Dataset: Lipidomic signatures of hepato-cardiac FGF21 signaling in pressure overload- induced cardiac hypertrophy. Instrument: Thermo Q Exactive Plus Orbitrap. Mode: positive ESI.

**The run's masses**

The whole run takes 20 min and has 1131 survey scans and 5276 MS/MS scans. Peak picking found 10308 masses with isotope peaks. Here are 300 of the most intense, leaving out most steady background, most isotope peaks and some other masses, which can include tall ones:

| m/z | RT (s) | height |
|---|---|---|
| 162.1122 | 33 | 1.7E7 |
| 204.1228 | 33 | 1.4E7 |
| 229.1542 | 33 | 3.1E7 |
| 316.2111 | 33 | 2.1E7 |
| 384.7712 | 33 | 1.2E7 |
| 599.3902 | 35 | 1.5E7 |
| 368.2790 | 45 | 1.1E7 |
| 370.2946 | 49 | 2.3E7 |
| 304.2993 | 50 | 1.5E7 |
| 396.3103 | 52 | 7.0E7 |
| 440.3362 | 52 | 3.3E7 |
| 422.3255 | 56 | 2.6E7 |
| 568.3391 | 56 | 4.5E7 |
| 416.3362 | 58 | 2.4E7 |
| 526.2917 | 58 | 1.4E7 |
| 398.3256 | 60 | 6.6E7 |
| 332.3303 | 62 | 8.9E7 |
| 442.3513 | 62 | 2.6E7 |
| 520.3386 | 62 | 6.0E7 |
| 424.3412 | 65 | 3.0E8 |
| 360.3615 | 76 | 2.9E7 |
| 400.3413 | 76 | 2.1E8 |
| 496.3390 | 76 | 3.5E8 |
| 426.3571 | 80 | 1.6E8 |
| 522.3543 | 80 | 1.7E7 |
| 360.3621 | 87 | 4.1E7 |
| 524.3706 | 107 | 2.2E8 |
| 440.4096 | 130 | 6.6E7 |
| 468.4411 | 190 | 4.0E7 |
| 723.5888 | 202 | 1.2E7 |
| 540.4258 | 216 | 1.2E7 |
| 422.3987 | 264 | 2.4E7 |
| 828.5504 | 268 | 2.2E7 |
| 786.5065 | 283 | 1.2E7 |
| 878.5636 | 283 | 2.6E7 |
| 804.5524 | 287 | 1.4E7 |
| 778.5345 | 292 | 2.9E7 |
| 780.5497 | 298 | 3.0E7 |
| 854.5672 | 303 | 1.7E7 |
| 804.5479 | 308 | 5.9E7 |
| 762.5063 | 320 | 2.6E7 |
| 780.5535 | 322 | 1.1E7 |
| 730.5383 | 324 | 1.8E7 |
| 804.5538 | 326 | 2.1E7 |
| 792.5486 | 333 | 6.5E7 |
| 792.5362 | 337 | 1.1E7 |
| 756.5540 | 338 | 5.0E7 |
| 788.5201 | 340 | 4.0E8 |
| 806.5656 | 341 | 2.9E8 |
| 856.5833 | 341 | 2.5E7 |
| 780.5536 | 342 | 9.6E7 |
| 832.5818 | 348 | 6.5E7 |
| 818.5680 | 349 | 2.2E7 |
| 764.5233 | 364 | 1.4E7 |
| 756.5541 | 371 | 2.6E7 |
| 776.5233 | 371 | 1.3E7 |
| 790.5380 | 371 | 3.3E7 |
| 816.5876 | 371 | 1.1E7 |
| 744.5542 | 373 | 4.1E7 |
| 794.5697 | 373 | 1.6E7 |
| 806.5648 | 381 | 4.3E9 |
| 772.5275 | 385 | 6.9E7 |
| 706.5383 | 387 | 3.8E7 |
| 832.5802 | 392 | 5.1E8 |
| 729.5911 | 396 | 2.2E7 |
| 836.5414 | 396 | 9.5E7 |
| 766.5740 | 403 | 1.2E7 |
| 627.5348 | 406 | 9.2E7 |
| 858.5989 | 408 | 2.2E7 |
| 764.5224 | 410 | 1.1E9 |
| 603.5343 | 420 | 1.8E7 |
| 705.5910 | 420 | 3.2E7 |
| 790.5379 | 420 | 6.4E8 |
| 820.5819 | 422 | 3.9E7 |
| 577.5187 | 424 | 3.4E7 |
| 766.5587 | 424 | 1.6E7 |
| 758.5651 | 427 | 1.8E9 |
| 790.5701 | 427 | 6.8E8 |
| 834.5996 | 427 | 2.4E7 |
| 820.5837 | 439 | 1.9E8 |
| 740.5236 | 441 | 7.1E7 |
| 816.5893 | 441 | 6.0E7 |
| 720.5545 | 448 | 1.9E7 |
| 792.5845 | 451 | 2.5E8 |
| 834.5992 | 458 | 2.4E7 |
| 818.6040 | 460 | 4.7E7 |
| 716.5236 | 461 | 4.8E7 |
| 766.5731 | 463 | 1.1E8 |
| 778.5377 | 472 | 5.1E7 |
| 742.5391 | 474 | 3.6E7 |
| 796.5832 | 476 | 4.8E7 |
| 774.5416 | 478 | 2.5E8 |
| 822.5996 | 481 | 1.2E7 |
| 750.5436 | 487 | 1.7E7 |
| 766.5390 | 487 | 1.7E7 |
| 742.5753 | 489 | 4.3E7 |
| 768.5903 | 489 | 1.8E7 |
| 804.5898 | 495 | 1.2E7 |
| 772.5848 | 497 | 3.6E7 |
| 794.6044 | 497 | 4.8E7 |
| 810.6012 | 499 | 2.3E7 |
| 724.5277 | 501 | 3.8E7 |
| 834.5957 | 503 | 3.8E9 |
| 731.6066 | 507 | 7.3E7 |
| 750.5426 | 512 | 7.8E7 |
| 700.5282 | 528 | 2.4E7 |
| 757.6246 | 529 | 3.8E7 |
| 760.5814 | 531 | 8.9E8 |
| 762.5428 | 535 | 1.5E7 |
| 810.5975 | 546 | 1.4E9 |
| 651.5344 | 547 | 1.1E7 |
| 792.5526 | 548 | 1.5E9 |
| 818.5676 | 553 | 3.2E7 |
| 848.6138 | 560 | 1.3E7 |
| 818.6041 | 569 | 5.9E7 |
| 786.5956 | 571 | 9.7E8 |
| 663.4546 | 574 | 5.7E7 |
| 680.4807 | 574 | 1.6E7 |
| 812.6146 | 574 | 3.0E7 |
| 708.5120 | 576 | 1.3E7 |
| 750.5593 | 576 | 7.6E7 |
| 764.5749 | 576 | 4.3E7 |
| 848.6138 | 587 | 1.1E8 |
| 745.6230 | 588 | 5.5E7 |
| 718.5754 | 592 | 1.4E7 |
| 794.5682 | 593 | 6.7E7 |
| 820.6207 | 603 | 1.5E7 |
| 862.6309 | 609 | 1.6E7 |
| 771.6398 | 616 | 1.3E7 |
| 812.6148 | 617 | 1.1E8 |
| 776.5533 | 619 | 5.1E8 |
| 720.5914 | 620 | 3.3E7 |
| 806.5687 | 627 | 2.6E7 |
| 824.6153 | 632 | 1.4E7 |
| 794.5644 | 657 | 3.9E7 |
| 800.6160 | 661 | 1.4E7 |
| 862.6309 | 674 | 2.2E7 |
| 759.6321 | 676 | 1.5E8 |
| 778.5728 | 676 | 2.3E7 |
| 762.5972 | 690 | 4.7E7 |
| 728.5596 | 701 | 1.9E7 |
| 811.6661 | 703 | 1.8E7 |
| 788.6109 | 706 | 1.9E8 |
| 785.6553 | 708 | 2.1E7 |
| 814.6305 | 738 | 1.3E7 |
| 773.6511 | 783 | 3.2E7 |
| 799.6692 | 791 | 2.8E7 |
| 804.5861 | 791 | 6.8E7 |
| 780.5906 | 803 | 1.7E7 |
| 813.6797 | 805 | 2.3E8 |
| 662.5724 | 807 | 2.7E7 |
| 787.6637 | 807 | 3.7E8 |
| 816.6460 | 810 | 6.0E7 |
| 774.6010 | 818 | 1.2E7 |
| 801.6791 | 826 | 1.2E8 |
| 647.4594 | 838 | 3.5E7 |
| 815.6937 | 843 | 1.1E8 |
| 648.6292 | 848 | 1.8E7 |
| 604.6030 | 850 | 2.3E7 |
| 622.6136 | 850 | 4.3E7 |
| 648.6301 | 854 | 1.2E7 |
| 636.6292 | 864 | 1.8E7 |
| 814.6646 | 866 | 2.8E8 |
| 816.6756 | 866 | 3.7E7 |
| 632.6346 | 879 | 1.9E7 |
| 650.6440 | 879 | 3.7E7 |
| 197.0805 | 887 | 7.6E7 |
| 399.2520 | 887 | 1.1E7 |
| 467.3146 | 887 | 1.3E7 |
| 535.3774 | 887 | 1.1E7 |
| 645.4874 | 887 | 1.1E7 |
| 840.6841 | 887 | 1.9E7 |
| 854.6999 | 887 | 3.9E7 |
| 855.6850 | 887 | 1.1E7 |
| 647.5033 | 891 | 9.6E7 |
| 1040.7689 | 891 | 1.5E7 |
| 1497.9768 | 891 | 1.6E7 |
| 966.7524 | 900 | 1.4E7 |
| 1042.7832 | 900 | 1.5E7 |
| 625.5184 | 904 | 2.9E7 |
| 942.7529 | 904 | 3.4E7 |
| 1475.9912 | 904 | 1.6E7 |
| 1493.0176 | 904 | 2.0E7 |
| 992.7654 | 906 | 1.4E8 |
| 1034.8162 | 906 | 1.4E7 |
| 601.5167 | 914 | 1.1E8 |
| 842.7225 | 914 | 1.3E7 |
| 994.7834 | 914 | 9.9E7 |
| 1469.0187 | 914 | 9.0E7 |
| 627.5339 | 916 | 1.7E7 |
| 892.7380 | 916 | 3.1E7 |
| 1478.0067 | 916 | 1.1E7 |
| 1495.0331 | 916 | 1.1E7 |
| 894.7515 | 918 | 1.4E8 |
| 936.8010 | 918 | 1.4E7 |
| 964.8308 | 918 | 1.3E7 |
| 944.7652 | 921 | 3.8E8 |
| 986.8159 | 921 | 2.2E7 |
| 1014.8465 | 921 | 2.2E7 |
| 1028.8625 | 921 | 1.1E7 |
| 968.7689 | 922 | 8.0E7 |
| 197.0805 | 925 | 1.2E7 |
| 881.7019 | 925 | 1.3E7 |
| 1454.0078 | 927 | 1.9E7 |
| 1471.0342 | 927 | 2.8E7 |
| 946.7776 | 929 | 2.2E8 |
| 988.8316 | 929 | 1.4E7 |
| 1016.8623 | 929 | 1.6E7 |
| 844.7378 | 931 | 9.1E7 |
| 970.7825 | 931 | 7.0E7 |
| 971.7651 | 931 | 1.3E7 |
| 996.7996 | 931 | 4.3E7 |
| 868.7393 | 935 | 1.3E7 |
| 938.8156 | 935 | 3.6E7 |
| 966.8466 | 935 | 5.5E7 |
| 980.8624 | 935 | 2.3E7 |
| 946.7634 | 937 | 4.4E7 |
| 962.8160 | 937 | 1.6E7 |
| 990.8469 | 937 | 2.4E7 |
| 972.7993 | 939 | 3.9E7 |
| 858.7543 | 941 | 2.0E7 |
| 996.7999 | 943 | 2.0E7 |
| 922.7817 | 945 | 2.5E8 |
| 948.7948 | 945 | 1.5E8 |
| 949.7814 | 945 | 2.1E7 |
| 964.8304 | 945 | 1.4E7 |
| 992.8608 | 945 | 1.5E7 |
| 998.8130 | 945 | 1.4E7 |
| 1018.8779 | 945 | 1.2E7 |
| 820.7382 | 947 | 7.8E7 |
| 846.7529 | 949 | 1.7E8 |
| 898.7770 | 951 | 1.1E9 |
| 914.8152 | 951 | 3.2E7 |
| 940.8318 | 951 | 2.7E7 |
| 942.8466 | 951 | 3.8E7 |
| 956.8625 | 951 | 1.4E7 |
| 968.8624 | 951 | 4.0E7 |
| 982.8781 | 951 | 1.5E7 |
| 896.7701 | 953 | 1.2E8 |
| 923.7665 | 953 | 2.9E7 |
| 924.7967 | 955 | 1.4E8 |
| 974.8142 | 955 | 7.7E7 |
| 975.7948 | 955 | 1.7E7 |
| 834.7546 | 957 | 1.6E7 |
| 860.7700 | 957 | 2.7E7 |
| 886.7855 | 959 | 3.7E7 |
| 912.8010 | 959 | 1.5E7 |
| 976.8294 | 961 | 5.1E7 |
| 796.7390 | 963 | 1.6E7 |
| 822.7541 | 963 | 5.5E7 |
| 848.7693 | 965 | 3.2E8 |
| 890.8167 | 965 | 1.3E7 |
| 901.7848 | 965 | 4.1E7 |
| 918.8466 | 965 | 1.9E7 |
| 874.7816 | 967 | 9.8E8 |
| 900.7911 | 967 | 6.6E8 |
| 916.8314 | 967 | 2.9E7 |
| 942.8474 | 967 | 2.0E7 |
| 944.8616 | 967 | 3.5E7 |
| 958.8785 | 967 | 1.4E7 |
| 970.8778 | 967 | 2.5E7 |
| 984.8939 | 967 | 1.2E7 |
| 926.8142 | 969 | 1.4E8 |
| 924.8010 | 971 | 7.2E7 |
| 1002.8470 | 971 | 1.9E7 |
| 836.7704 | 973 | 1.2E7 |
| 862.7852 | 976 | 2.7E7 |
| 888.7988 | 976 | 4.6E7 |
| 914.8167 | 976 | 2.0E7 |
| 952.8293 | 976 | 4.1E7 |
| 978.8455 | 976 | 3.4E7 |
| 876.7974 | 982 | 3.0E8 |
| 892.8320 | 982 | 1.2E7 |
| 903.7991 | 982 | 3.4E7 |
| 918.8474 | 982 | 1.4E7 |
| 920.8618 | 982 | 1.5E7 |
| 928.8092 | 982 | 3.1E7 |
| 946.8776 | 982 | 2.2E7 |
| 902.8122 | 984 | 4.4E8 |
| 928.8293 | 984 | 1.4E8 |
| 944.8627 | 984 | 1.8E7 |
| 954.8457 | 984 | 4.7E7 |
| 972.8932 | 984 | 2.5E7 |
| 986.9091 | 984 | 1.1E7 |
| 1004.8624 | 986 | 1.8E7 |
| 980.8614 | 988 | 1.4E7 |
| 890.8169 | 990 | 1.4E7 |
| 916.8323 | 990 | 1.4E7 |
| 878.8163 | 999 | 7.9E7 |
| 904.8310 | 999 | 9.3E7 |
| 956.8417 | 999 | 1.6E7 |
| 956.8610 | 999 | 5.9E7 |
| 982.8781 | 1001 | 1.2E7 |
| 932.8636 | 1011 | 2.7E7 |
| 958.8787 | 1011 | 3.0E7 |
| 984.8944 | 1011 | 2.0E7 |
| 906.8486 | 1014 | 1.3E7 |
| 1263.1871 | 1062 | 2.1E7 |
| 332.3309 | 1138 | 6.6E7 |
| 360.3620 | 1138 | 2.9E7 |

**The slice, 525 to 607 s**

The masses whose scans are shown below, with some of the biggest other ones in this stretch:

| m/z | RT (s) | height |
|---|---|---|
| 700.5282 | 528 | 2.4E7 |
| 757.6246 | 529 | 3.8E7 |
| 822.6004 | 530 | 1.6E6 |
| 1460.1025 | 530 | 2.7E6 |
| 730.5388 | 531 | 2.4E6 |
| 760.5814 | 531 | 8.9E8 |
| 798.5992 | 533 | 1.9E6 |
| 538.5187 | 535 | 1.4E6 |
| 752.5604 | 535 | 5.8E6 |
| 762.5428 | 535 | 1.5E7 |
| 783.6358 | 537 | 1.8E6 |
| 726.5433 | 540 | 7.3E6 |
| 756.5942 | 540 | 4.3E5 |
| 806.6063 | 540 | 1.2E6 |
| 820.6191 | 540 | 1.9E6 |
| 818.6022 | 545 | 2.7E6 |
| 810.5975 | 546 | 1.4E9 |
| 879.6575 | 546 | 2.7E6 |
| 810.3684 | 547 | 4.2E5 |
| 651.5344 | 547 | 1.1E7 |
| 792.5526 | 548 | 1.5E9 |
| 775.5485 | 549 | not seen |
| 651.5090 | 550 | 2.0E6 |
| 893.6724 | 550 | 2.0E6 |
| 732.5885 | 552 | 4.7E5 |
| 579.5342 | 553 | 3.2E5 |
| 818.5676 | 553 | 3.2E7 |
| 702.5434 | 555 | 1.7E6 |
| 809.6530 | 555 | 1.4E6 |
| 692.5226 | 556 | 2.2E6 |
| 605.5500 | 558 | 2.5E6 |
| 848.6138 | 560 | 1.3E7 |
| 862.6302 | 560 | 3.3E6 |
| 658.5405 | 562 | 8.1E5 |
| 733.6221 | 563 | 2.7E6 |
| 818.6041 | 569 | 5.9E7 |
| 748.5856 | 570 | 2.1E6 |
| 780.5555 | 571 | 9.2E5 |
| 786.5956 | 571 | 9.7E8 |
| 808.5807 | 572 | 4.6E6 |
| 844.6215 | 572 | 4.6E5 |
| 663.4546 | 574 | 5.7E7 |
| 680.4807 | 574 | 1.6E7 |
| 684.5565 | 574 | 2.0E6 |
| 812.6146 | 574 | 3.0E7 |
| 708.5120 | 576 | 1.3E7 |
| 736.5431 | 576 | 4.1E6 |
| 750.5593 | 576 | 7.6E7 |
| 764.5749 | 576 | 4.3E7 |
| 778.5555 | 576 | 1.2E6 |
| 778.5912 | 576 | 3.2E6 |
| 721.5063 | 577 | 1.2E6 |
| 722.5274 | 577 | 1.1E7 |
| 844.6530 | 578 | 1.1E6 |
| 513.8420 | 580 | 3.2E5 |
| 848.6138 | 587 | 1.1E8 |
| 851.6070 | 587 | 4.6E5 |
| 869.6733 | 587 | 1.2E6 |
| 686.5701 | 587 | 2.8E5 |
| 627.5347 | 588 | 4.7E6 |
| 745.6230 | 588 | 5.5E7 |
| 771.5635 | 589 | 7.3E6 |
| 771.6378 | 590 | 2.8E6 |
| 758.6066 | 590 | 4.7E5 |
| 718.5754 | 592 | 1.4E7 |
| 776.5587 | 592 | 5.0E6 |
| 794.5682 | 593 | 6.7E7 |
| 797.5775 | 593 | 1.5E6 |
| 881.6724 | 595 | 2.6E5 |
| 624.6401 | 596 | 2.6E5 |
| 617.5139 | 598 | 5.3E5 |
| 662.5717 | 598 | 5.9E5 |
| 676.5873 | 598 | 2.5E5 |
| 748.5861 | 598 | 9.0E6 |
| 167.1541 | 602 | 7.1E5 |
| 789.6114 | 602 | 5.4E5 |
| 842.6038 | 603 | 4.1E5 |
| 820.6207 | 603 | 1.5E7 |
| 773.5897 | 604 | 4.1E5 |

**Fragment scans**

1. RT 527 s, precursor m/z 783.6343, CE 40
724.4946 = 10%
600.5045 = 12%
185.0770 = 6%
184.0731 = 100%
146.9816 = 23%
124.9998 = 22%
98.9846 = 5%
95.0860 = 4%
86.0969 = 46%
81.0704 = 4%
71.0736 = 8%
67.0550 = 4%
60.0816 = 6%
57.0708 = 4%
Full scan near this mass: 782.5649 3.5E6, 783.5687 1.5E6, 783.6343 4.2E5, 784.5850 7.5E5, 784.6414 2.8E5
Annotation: A weak lead: SM 40:3;O2, C45H87N2O6P, [M+H]+. Estimated probability 0.56. The spectrum may be mixed.
Assigned peaks: 57.0708 C4H9+; 60.0816 C3H10N+; 86.0969 C5H12N+; 98.9846 H4O4P+; 124.9998 C2H6O4P+; 184.0731 C5H15NO4P+

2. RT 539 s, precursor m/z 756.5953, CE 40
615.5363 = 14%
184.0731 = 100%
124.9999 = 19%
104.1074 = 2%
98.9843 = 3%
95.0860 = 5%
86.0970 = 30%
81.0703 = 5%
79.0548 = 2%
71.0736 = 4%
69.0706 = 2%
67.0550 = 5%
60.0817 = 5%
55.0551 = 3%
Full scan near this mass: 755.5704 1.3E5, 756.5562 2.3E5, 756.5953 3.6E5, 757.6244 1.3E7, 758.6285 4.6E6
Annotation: Best ion formula, uncertain: C43H83NO7P+.
Assigned peaks: 60.0817 C3H10N+; 67.0550 C5H7+; 81.0703 C6H9+; 86.0970 C5H12N+; 95.0860 C7H11+; 124.9999 C2H6O4P+; 184.0731 C5H15NO4P+; 615.5363 C40H71O4+

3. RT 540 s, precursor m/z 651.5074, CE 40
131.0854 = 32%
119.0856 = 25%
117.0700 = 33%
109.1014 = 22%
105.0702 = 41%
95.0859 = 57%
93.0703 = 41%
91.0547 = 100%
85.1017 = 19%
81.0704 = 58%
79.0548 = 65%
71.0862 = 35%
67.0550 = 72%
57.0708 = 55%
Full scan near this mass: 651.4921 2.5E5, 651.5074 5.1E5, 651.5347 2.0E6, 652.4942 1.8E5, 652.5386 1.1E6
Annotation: Low-mass fragments fit 131.0854 C10H11+, 119.0856 C9H11+, 117.0700 C9H9+, 109.1014 C8H13+, 105.0702 C8H9+, 95.0859 C7H11+, 93.0703 C7H9+, 91.0547 C7H7+, 85.1017 C6H13+, 81.0704 C6H9+, 79.0548 C6H7+, 71.0862 C5H11+, 67.0550 C5H7+, 57.0708 C4H9+. The spectrum may be mixed.

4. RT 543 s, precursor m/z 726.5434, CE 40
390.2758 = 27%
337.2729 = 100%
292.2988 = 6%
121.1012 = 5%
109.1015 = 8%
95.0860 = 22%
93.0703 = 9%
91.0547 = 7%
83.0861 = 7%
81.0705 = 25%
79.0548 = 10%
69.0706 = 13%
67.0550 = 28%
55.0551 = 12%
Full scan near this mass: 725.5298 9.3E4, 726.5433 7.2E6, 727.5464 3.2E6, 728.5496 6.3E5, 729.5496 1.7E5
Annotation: The ion is C41H77NO7P+. Estimated probability 1.00. Class: Glycerophospholipids.
Assigned peaks: 55.0551 C4H7+; 67.0550 C5H7+; 69.0706 C5H9+; 79.0548 C6H7+; 81.0705 C6H9+; 83.0861 C6H11+; 91.0547 C7H7+; 93.0703 C7H9+; 95.0860 C7H11+; 109.1015 C8H13+; 121.1012 C9H13+; 337.2729 C21H37O3+; 390.2758 C20H41NO4P+

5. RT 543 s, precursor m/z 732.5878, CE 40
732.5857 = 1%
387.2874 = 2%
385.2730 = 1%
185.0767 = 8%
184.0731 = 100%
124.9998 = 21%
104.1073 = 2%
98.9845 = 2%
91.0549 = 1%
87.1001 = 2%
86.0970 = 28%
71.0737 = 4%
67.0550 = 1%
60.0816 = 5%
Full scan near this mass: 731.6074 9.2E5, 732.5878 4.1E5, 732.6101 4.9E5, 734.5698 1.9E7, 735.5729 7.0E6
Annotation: [M+H]+ of PC O-33:1, C41H82NO7P. Estimated probability 0.99.
Assigned peaks: 60.0816 C3H10N+; 86.0970 C5H12N+; 124.9998 C2H6O4P+; 184.0731 C5H15NO4P+; 732.5857 precursor

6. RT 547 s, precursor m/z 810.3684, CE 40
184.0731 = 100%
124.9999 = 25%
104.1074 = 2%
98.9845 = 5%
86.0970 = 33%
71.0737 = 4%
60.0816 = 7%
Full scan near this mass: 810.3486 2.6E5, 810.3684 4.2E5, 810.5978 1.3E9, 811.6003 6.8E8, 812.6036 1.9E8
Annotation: Low-mass fragments fit 86.0970 C5H12N+, 60.0816 C3H10N+. The spectrum may be mixed.

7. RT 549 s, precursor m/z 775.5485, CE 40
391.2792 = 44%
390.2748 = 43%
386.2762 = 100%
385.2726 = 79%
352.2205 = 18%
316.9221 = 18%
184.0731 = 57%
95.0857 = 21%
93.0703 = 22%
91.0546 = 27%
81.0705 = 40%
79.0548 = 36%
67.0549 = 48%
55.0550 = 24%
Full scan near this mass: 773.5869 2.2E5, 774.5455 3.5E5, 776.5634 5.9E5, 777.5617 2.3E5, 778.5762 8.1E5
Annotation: Best ion formula, uncertain: C45H77NO7P+. What was isolated is the M+1 isotope of that ion. Estimated probability 0.52.

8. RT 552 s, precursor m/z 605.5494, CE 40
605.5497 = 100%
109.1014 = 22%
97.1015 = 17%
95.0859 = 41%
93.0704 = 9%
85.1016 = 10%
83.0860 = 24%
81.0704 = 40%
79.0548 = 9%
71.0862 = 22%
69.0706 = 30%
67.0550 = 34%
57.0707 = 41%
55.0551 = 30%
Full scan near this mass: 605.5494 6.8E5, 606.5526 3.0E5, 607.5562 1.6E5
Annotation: The ion is C39H73O4+. Estimated probability 1.00. Class: Glycerolipids.
Assigned peaks: 55.0551 C4H7+; 57.0707 C4H9+; 67.0550 C5H7+; 69.0706 C5H9+; 71.0862 C5H11+; 79.0548 C6H7+; 81.0704 C6H9+; 83.0860 C6H11+; 85.1016 C6H13+; 93.0704 C7H9+; 95.0859 C7H11+; 97.1015 C7H13+; 109.1014 C8H13+; 605.5497 precursor

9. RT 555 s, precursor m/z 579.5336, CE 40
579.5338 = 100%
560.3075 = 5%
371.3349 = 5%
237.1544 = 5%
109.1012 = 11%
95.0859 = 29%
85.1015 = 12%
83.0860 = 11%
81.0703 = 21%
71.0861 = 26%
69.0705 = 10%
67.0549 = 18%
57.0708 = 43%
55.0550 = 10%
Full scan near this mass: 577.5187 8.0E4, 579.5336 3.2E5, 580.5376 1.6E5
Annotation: The ion is C37H71O4+. Estimated probability 1.00. Class: Glycerolipids.
Assigned peaks: 55.0550 C4H7+; 57.0708 C4H9+; 67.0549 C5H7+; 69.0705 C5H9+; 71.0861 C5H11+; 81.0703 C6H9+; 83.0860 C6H11+; 85.1015 C6H13+; 95.0859 C7H11+; 109.1012 C8H13+; 579.5338 precursor

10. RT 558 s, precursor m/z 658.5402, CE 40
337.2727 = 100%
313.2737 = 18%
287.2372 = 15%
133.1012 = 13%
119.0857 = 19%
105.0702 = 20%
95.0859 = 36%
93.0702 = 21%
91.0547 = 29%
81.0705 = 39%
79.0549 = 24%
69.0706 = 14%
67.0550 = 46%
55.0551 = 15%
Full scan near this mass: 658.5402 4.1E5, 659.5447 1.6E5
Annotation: Lipid: DG 18:2_20:4 (C41H68O5, [M+NH4]+).
Assigned peaks: 55.0551 C4H7+; 67.0550 C5H7+; 69.0706 C5H9+; 79.0549 C6H7+; 81.0705 C6H9+; 91.0547 C7H7+; 93.0702 C7H9+; 95.0859 C7H11+; 105.0702 C8H9+; 119.0857 C9H11+; 133.1012 C10H13+; 287.2372 C20H31O+; 313.2737 C19H37O3+

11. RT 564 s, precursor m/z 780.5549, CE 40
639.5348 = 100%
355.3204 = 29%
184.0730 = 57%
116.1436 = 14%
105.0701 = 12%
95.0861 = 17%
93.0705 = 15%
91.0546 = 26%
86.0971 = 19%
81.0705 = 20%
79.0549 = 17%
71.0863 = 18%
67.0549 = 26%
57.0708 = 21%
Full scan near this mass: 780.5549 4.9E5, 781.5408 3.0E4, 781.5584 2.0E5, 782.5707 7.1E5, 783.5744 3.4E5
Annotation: The ion is C42H80NNaO8P+. Estimated probability 0.94. Class: Glycerophospholipids. Another ion of the same compound would help confirm this.
Assigned peaks: 57.0708 C4H9+; 67.0549 C5H7+; 71.0863 C5H11+; 79.0549 C6H7+; 81.0705 C6H9+; 86.0971 C5H12N+; 91.0546 C7H7+; 93.0705 C7H9+; 95.0861 C7H11+; 105.0701 C8H9+; 116.1436 C7H18N+; 355.3204 C22H43O3+

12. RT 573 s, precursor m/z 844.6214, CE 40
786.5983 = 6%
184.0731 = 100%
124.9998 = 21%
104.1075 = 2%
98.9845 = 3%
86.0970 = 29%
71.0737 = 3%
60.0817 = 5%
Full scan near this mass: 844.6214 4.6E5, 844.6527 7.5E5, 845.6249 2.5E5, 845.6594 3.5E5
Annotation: A weak lead: PC 42:6, C50H88NO8P, [M+H-H2O]+. Another ion of the same compound would help confirm this. Estimated probability 0.52. The spectrum may be mixed.
Assigned peaks: 60.0817 C3H10N+; 86.0970 C5H12N+; 124.9998 C2H6O4P+; 184.0731 C5H15NO4P+

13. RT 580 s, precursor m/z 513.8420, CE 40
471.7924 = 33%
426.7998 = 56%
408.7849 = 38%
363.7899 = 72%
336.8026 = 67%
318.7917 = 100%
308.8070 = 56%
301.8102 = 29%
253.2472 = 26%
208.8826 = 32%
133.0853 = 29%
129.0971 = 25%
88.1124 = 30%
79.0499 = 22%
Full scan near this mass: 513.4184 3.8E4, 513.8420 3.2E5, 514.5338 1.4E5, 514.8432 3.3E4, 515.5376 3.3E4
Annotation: Reads as inorganic or metal-containing ion. Estimated probability 0.80.

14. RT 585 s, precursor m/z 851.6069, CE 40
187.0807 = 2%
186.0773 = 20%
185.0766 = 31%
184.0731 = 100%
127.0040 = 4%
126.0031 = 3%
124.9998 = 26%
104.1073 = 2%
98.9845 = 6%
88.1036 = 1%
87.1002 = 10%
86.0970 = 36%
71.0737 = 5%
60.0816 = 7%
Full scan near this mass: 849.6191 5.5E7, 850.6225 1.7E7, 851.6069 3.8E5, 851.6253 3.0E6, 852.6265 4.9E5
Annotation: Low-mass fragments fit 86.0970 C5H12N+, 60.0816 C3H10N+. The spectrum may be mixed.

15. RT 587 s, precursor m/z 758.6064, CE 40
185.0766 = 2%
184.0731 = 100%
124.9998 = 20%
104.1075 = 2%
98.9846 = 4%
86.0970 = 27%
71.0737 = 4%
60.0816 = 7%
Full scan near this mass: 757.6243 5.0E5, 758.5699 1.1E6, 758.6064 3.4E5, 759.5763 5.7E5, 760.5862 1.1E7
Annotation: Likely formula C43H84NO7P ([M+H]+, ion C43H85NO7P+). Estimated probability 0.98. Class: Glycerophospholipids.
Assigned peaks: 60.0816 C3H10N+; 86.0970 C5H12N+; 124.9998 C2H6O4P+; 184.0731 C5H15NO4P+

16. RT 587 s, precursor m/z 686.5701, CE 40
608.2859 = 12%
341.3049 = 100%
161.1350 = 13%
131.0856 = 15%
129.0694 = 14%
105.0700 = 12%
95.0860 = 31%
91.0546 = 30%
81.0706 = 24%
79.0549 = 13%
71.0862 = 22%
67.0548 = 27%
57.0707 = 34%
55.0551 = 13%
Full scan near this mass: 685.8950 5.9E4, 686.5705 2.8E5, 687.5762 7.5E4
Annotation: Best ion formula, uncertain: C43H76NO5+.
Assigned peaks: 55.0551 C4H7+; 57.0707 C4H9+; 67.0548 C5H7+; 71.0862 C5H11+; 79.0549 C6H7+; 81.0706 C6H9+; 91.0546 C7H7+; 95.0860 C7H11+; 105.0700 C8H9+; 129.0694 C10H9+; 131.0856 C10H11+; 341.3049 C21H41O3+

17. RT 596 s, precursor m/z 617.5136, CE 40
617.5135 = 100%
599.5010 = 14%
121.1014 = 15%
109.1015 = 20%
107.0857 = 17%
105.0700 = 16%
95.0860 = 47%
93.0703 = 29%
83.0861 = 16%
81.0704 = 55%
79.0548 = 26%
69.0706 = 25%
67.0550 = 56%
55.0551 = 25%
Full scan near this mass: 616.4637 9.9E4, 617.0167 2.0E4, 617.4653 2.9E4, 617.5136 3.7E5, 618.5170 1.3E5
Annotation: Best ion formula, uncertain: C39H69O5+.
Assigned peaks: 55.0551 C4H7+; 67.0550 C5H7+; 69.0706 C5H9+; 79.0548 C6H7+; 81.0704 C6H9+; 83.0861 C6H11+; 93.0703 C7H9+; 95.0860 C7H11+; 105.0700 C8H9+; 107.0857 C8H11+; 109.1015 C8H13+; 121.1014 C9H13+; 617.5135 precursor

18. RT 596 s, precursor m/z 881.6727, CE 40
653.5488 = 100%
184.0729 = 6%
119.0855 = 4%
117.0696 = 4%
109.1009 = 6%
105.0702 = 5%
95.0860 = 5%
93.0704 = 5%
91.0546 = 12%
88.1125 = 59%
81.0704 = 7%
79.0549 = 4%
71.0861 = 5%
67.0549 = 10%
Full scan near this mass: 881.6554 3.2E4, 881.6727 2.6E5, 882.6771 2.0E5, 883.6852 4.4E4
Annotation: Low-mass fragments fit 109.1009 C8H13+, 95.0860 C7H11+, 93.0704 C7H9+, 91.0546 C7H7+, 88.1125 C5H14N+, 81.0704 C6H9+, 71.0861 C5H11+, 67.0549 C5H7+.

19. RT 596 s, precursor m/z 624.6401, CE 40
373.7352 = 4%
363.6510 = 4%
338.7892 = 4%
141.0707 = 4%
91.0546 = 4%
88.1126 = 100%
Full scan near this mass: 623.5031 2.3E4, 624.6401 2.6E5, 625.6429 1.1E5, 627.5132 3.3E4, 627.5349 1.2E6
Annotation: Ranked ion formulas (unconfirmed): C44H82N+, score 0.22. Low-mass fragments fit 88.1126 C5H14N+.

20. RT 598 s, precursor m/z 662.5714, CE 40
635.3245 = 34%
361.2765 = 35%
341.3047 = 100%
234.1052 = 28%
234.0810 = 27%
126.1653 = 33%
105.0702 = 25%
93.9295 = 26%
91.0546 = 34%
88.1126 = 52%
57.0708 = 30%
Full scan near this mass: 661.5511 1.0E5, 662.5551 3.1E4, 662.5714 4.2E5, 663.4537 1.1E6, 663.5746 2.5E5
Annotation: Best ion formula, uncertain: C41H76NO5+. Estimated probability 0.80. Class: Glycerolipids.
Assigned peaks: 57.0708 C4H9+; 91.0546 C7H7+; 105.0702 C8H9+; 341.3047 C21H41O3+; 361.2765 C23H37O3+

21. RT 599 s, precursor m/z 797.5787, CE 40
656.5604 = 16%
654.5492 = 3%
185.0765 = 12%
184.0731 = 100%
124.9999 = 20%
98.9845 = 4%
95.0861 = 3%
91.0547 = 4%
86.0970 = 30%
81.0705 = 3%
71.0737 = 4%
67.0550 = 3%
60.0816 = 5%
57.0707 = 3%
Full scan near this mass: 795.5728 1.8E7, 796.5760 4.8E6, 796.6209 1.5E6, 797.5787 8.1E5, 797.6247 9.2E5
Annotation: Best ion formula, uncertain: C44H82N2O8P+. Estimated probability 0.64. The spectrum may be mixed.
Assigned peaks: 60.0816 C3H10N+; 86.0970 C5H12N+; 124.9999 C2H6O4P+; 184.0731 C5H15NO4P+

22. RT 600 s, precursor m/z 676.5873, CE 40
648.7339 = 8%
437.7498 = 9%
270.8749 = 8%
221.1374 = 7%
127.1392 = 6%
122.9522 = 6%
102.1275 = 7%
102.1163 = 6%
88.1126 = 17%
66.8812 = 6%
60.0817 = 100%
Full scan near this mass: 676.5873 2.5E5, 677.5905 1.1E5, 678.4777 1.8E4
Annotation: Best ion formula, uncertain: C42H78NO5+. Estimated probability 0.65.
Assigned peaks: 60.0817 C3H10N+; 88.1126 C5H14N+; 102.1275 C6H16N+

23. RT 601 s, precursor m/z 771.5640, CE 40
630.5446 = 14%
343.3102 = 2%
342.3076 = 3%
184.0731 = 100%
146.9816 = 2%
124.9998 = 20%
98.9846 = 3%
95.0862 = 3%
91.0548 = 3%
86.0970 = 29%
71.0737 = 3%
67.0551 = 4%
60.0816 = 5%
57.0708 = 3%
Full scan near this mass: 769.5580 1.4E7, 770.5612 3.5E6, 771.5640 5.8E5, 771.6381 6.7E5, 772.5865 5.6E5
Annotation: Best ion formula, uncertain: C42H80N2O8P+. Estimated probability 0.57. The spectrum may be mixed.
Assigned peaks: 60.0816 C3H10N+; 86.0970 C5H12N+; 124.9998 C2H6O4P+; 184.0731 C5H15NO4P+

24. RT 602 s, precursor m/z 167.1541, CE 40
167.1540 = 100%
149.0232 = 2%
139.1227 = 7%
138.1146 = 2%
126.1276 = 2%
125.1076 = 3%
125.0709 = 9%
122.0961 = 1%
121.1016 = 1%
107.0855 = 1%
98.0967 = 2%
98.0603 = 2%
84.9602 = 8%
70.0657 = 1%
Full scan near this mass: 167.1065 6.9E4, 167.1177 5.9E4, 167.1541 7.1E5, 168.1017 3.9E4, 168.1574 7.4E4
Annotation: The ion is C10H19N2+.

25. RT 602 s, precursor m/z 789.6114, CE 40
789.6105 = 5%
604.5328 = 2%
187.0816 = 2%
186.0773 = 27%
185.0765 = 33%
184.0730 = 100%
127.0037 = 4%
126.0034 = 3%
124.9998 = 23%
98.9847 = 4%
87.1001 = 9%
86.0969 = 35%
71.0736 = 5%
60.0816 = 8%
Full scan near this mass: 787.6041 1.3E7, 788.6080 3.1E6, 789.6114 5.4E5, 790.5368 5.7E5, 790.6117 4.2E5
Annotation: Best ion formula, uncertain: C43H86N2O8P+. Another ion of the same compound would help confirm this. Estimated probability 0.87.
Assigned peaks: 60.0816 C3H10N+; 86.0969 C5H12N+; 98.9847 H4O4P+; 124.9998 C2H6O4P+; 184.0730 C5H15NO4P+; 789.6105 precursor

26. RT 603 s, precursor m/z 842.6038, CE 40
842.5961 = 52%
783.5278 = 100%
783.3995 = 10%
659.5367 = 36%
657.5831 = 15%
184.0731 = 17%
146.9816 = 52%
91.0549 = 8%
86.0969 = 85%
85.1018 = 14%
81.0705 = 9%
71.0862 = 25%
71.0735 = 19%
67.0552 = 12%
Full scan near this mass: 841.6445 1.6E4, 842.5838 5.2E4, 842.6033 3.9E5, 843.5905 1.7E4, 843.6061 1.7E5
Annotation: Low-mass fragments fit 91.0549 C7H7+, 86.0969 C5H12N+, 85.1018 C6H13+, 81.0705 C6H9+, 71.0862 C5H11+, 67.0552 C5H7+.

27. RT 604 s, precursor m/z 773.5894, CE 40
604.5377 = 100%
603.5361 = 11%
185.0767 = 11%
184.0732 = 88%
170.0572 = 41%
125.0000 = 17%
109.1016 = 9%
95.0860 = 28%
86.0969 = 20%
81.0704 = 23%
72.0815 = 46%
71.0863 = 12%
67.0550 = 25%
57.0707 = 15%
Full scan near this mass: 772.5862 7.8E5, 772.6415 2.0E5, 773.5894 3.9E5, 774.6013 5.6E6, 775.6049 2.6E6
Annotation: Tentatively PE-NMe2(18:2(9Z,12Z)/18:0), CCCCCC=CCC=CCCCCCCCC(=O)OCC(COP(=O)(O)OCCN(C)C)OC(=O)CCCCCCCCCCCCCCCCC or a related isomer (C43H82NO8P, [M+H]+). Estimated probability 0.50. Class: Glycerophospholipids. What was isolated is the M+1 isotope of that ion.

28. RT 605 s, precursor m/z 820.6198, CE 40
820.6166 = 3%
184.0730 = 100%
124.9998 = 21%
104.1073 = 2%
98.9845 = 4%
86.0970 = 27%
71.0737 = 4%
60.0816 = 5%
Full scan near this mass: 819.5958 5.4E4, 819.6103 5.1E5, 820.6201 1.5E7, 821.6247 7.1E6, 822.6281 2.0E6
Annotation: [M+H]+ of PC O-40:6, C48H86NO7P (rule-based lipid annotation). Sum composition; the individual chains are not resolved.
Assigned peaks: 60.0816 C3H10N+; 86.0970 C5H12N+; 124.9998 C2H6O4P+; 184.0730 C5H15NO4P+; 820.6166 precursor

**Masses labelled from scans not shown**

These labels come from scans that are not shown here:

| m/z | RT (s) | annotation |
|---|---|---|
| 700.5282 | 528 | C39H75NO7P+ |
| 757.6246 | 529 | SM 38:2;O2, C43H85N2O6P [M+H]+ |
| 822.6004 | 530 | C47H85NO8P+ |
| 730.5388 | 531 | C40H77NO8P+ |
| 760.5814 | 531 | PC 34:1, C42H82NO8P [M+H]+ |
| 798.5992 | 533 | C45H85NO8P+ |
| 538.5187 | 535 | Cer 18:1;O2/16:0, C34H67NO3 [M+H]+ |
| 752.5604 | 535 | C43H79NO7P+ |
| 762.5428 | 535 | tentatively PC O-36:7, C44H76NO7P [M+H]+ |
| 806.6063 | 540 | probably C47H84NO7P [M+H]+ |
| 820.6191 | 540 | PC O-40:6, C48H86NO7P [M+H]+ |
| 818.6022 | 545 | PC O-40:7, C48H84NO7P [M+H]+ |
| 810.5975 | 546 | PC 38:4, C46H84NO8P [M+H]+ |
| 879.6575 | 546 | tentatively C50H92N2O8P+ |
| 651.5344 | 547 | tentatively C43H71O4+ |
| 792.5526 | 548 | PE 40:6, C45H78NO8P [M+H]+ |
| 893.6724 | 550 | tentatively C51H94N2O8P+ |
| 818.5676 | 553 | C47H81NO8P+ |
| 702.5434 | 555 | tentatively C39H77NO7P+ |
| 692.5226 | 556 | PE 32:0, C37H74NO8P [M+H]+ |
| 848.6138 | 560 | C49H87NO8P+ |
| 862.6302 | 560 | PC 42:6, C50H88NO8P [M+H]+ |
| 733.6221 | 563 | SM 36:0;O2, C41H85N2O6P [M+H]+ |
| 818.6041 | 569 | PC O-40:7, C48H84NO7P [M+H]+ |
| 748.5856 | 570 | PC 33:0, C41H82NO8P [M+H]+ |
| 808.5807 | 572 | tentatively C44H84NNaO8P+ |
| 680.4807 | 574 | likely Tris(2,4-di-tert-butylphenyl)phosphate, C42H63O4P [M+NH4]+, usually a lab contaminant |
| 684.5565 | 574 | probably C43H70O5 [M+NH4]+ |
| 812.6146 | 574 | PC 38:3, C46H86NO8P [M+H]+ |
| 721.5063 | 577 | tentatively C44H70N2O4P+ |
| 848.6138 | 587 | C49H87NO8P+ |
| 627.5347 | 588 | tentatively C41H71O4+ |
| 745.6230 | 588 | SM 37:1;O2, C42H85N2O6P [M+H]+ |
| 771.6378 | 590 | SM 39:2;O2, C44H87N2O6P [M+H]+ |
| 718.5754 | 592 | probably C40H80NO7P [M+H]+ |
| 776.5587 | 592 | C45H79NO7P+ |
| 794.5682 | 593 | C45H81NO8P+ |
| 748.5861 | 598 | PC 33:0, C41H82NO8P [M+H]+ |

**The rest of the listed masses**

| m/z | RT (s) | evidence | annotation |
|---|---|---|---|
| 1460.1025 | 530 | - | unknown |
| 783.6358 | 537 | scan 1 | tentatively SM 40:3;O2, C45H87N2O6P [M+H]+ (the spectrum may be mixed) |
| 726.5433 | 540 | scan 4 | C41H77NO7P+ |
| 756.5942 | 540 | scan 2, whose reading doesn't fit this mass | unknown |
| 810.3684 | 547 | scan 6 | unknown |
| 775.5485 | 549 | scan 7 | perhaps an isotope peak of C45H77NO7P+ (not in the survey scan, so doubtful) |
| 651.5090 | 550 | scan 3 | unknown |
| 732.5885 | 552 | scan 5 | PC O-33:1, C41H82NO7P [M+H]+ |
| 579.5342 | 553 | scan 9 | C37H71O4+ |
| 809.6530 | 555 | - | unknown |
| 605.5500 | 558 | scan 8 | C39H73O4+ |
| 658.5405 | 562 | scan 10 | DG 18:2_20:4, C41H68O5 [M+NH4]+ |
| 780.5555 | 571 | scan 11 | probably C42H80NNaO8P+ |
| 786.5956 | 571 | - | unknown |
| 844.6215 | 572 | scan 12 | tentatively PC 42:6, C50H88NO8P [M+H-H2O]+ (the spectrum may be mixed) |
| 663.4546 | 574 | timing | probably [M+H]+ of the molecule that gives 680.4807 (likely Tris(2,4-di-tert-butylphenyl)phosphate), usually a lab contaminant |
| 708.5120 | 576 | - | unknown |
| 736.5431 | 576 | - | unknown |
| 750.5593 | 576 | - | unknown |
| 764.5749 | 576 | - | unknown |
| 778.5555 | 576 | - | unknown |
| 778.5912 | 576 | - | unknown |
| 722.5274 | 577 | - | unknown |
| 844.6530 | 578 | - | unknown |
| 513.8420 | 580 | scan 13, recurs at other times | probably an inorganic or metal-containing ion (perhaps background, or a peak's tail) |
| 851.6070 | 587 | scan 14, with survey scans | probably an isotope peak of 848.6138 |
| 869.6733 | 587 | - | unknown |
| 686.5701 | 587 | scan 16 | tentatively C43H76NO5+ |
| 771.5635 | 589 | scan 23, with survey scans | probably an isotope peak of 768.5508, and not the ion that its scan alone suggests |
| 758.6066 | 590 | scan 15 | probably C43H84NO7P [M+H]+ |
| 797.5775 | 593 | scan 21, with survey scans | probably an isotope peak of 794.5682, and not the ion that its scan alone suggests |
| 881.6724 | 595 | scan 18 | unknown |
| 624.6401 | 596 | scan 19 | unknown |
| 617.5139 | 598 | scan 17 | tentatively C39H69O5+ |
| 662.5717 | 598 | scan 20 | tentatively C41H76NO5+ |
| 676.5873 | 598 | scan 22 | tentatively C42H78NO5+ |
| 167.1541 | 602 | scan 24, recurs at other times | probably C10H19N2+ (perhaps background, or a peak's tail) |
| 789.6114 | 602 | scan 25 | tentatively C43H86N2O8P+ |
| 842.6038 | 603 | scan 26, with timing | probably [M+Na]+ of the molecule that gives 820.6207 (PC O-40:6) |
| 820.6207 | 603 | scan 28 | PC O-40:6, C48H86NO7P [M+H]+ |
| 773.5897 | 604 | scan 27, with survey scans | probably an isotope peak of 772.5862 |

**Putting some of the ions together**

- At 574 s, 2 masses probably come from one molecule, likely Tris(2,4-di-tert-butylphenyl)phosphate (C42H63O4P), usually a lab contaminant: 680.4807 [M+NH4]+ and 663.4546 [M+H]+.
- At 603 s, 2 masses probably come from one molecule, PC O-40:6 (C48H86NO7P): 820.6207 [M+H]+ and 842.6038 [M+Na]+.